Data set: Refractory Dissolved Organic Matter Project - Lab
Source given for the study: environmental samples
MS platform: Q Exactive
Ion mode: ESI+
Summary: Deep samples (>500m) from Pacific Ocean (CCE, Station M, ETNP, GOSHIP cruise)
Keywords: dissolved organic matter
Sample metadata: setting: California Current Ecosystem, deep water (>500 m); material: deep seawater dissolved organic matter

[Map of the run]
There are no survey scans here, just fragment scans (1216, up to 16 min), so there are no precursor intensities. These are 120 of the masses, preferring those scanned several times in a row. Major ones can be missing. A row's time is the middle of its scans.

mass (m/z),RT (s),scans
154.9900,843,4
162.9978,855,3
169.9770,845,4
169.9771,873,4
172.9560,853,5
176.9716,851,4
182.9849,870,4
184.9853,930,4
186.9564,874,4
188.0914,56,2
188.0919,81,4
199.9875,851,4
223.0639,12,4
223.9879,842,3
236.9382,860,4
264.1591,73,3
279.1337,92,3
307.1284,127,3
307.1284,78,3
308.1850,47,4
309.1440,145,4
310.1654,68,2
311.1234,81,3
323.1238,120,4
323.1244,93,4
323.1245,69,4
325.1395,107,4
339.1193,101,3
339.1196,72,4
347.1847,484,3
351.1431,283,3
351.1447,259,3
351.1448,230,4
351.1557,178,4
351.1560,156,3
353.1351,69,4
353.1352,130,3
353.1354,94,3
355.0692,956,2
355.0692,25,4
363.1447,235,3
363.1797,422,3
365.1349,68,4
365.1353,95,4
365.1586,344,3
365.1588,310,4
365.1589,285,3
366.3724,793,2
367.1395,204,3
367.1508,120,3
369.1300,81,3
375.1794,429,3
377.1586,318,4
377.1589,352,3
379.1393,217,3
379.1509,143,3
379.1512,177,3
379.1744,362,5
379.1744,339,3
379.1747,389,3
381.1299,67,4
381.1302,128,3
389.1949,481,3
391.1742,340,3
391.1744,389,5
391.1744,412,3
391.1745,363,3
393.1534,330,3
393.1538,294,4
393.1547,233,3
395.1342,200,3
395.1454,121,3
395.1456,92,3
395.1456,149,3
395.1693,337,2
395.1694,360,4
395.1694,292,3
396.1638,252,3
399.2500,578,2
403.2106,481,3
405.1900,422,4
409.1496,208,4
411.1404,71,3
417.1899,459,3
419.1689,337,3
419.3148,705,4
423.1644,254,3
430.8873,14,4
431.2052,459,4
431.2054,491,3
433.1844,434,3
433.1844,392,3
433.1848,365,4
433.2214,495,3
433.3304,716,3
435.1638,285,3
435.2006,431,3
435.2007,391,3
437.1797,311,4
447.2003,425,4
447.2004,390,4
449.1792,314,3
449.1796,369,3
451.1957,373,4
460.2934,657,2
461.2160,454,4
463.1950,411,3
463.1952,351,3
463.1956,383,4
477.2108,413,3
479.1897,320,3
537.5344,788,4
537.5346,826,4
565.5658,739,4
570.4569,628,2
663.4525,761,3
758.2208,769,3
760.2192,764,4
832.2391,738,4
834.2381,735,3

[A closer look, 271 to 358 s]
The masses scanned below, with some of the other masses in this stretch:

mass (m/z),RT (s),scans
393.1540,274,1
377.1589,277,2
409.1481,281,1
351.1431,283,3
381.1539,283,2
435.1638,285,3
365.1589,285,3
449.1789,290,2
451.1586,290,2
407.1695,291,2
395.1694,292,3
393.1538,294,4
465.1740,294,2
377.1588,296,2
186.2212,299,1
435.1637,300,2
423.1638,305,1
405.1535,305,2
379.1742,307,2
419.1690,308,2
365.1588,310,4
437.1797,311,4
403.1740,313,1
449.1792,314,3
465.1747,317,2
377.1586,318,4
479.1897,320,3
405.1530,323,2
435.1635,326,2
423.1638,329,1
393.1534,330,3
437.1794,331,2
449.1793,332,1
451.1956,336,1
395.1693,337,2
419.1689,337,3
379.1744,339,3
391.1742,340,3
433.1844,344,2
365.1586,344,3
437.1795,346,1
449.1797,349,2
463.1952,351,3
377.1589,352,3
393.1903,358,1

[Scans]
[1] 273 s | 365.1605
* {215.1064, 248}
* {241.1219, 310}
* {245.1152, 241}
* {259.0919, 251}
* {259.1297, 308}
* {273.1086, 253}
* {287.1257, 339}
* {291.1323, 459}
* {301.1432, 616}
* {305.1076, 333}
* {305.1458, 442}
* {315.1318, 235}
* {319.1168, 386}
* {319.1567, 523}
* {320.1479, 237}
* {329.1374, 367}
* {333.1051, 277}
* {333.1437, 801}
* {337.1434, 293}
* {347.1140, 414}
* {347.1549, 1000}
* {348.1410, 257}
Reads as metal adduct ion. This scan alone may not settle the call.

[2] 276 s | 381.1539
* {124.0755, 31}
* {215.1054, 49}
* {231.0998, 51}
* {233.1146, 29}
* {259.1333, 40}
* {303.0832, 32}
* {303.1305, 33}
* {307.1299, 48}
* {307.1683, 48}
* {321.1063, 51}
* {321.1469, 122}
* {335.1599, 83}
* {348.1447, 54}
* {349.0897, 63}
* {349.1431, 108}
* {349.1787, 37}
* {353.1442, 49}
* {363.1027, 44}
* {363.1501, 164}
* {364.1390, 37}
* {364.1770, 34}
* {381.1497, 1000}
Fragments with one fitting formula: 124.0755 C7H10NO+.

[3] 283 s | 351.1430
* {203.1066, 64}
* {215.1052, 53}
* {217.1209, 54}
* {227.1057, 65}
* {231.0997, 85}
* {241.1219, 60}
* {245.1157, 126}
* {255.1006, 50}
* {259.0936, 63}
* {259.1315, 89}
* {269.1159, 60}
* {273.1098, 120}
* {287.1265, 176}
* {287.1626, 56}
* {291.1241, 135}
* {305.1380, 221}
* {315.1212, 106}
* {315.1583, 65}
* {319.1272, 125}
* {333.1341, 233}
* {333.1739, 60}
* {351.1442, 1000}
C18H23O7+; most likely C18H22O7 as [M+H]+. No structure assigned.
Peaks: 351.1442 precursor; 315.1212 C18H19O5+ (loss of 2 H2O); 305.1380 C17H21O5+ (loss of CH2O2); 287.1265 C17H19O4+ (loss of CH2O2 + H2O); 269.1159 C17H17O3+; 259.1315 C16H19O3+ (loss of C2H4O4); 255.1006 C16H15O3+; 245.1157 C15H17O3+; 241.1219 C16H17O2+; 231.0997 C14H15O3+; 227.1057 C15H15O2+; 217.1209 C14H17O2+; 215.1052 C14H15O2+; 203.1066 C13H15O2+

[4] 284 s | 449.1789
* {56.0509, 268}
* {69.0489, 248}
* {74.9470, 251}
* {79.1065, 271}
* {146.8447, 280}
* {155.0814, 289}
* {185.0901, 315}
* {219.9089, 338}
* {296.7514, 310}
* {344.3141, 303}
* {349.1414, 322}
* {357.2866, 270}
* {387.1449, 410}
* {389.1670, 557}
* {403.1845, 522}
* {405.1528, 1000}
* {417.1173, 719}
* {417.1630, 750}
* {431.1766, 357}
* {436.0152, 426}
Best ion formula, uncertain: C23H29O9+. This scan alone may not settle the call.

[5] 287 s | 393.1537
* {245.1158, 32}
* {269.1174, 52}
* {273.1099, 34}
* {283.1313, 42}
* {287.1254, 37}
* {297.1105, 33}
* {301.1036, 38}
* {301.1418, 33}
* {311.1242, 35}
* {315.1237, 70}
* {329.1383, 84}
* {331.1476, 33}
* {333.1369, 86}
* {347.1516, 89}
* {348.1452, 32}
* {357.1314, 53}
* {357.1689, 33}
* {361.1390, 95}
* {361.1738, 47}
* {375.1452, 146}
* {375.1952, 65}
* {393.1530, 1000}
Composition C20H25O8+; not identified further. This scan alone may not settle the call.

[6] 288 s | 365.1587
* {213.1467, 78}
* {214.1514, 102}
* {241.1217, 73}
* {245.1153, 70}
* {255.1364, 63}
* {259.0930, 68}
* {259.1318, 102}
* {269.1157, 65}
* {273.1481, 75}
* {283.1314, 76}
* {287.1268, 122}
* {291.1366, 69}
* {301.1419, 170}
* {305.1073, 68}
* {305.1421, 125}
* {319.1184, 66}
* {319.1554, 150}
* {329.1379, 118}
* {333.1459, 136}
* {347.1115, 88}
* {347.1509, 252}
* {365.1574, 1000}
C19H25O7+; most likely C19H24O7 as [M+H]+. No structure assigned. This scan alone may not settle the call.
Peaks: 365.1574 precursor; 329.1379 C19H21O5+ (loss of 2 H2O); 301.1419 C18H21O4+ (loss of CH2O2 + H2O); 287.1268 C17H19O4+ (loss of C2H6O3); 283.1314 C18H19O3+; 273.1481 C17H21O3+ (loss of C2H4O4); 269.1157 C17H17O3+; 259.1318 C16H19O3+; 255.1364 C17H19O2+; 245.1153 C15H17O3+; 241.1217 C16H17O2+; 213.1467 C12H21O3+

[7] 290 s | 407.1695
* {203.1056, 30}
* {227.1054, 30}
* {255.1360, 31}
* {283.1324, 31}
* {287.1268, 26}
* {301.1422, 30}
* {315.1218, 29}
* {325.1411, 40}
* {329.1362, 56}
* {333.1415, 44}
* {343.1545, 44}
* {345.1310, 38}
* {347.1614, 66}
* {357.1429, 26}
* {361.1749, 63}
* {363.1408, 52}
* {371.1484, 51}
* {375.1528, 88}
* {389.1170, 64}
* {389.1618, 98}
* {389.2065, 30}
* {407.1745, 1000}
Mass differences fit 2 H2O to 371.1484, C6H12O6 to 227.1054.

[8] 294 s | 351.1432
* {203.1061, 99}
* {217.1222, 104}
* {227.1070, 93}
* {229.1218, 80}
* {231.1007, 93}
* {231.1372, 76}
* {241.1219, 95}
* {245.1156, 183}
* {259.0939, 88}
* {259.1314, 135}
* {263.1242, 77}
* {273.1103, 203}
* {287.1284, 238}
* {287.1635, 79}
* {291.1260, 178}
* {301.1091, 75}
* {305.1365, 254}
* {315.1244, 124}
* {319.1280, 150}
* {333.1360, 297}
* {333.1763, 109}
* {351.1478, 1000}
Mass differences fit CH2O2 to 305.1365.

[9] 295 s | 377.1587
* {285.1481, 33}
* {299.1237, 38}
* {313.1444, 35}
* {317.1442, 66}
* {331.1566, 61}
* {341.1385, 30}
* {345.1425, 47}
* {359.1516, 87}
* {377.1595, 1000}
Composition C20H25O7+; not identified further.

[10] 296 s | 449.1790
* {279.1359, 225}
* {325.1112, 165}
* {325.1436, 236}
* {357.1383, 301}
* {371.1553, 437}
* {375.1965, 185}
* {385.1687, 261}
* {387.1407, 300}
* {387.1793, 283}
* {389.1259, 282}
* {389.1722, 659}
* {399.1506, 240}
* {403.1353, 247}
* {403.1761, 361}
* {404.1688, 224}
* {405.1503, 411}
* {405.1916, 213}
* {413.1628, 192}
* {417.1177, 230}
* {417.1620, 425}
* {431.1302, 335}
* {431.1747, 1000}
Best ion formula, uncertain: C23H29O9+. This scan alone may not settle the call.

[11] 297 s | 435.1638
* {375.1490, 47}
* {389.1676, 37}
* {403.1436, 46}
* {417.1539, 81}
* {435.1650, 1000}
Best ion formula, uncertain: C22H27O9+.

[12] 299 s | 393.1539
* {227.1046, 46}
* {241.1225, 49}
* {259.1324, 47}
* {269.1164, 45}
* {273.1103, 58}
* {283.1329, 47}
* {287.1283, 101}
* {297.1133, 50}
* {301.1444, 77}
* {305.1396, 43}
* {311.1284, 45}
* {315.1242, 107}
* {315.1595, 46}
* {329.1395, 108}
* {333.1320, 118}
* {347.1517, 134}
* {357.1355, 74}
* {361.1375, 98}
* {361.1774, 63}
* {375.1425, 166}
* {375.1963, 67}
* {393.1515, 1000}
Composition C20H25O8+; not identified further. This scan alone may not settle the call.

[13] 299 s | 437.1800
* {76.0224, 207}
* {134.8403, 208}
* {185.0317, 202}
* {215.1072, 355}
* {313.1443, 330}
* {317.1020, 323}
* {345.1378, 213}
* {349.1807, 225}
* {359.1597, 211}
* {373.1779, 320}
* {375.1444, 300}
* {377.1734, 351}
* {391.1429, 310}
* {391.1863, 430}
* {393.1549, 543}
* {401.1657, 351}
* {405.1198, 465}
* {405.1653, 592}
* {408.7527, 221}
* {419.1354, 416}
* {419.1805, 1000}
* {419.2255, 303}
Best ion formula, uncertain: C22H29O9+. This scan alone may not settle the call.

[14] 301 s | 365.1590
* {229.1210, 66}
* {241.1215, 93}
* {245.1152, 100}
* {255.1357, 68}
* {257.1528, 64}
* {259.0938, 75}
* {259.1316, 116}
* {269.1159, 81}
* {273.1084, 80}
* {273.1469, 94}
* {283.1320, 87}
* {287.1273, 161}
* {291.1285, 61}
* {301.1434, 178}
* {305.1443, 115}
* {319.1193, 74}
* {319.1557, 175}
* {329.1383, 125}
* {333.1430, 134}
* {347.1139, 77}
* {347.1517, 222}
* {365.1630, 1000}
Mass differences fit 2 H2O to 329.1383, CH2O2 + H2O to 301.1434.

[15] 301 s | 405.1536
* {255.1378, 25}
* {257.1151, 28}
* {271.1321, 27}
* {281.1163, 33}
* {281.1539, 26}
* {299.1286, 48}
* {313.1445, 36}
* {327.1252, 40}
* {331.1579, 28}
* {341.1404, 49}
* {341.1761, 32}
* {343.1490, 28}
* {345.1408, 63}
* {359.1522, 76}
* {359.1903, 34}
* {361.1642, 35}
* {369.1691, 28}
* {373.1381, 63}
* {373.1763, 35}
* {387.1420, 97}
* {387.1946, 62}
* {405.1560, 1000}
Mass differences fit H2O to 387.1420, CO2 to 361.1642.

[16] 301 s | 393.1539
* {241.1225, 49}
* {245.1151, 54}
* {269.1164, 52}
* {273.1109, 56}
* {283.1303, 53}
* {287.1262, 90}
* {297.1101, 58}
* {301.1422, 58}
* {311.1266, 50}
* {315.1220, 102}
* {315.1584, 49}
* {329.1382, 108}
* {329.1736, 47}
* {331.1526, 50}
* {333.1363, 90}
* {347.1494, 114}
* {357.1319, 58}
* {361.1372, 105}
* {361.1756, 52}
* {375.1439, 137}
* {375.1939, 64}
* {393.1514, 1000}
C20H25O8+; most likely C20H24O8 as [M+H]+. No structure assigned.

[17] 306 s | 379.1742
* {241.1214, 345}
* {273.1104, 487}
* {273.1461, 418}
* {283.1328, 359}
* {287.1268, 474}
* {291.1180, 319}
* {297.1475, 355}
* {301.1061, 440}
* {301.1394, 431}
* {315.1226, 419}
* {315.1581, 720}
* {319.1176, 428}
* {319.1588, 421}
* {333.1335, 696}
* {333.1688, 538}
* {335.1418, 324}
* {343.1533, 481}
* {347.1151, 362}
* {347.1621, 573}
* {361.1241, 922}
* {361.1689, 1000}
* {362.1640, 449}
C20H27O7+; most likely C20H26O7 as [M+H]+. No structure assigned.

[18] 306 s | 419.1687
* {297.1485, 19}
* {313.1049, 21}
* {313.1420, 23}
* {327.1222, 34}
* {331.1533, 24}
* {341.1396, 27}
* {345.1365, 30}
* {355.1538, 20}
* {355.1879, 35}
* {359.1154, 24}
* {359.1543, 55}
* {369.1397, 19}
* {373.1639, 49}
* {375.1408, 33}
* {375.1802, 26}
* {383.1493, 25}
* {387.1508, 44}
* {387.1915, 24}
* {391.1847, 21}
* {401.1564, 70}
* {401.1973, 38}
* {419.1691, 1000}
Best ion formula, uncertain: C22H27O8+.

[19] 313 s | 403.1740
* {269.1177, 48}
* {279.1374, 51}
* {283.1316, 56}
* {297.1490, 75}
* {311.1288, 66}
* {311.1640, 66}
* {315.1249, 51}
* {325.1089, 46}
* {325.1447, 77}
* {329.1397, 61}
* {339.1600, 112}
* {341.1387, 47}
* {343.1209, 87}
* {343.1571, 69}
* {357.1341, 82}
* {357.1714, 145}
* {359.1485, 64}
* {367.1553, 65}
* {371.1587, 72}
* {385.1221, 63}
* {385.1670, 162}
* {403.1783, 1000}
No annotation.

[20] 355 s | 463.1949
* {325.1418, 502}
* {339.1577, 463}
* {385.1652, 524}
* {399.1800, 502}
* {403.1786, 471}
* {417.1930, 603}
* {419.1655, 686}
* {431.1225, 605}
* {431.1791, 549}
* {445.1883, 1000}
Composition C24H31O9+; not identified further. This scan alone may not settle the call.

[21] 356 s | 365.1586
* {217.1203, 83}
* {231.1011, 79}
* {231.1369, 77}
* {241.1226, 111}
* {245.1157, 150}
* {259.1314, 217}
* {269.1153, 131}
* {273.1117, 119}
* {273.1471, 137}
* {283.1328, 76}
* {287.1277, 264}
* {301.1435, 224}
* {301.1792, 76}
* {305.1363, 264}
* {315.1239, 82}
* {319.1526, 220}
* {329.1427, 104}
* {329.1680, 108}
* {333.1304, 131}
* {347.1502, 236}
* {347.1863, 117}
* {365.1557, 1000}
Mass differences fit CH2O2 to 319.1526, C2H4O2 to 305.1363.

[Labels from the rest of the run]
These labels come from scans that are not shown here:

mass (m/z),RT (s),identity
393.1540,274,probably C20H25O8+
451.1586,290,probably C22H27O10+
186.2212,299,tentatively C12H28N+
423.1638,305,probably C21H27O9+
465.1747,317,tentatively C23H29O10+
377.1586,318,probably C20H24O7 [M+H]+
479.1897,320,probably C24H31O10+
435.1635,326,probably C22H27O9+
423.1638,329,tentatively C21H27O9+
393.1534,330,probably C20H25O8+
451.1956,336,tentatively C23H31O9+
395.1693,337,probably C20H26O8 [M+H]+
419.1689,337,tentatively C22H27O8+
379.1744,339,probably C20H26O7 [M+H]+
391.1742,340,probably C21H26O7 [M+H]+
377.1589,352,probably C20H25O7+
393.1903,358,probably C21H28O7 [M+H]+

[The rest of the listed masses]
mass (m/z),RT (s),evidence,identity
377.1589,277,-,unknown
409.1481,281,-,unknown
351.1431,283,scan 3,probably C18H22O7 [M+H]+
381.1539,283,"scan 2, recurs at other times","unknown (perhaps background, or a peak's tail)"
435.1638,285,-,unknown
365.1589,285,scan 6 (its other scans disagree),probably C19H24O7 [M+H]+
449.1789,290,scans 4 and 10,tentatively C23H29O9+
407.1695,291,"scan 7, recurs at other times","unknown (perhaps background, or a peak's tail)"
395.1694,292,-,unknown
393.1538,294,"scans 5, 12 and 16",probably C20H24O8 [M+H]+
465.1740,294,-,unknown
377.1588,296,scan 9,probably C20H25O7+
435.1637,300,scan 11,tentatively C22H27O9+
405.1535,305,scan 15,unknown
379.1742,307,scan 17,probably C20H26O7 [M+H]+
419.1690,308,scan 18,tentatively C22H27O8+
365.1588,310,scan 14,unknown
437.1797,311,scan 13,tentatively C22H29O9+
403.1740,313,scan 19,unknown
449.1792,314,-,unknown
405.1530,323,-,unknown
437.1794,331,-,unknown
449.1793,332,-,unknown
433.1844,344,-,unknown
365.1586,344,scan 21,unknown
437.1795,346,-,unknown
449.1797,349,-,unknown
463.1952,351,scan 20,probably C24H31O9+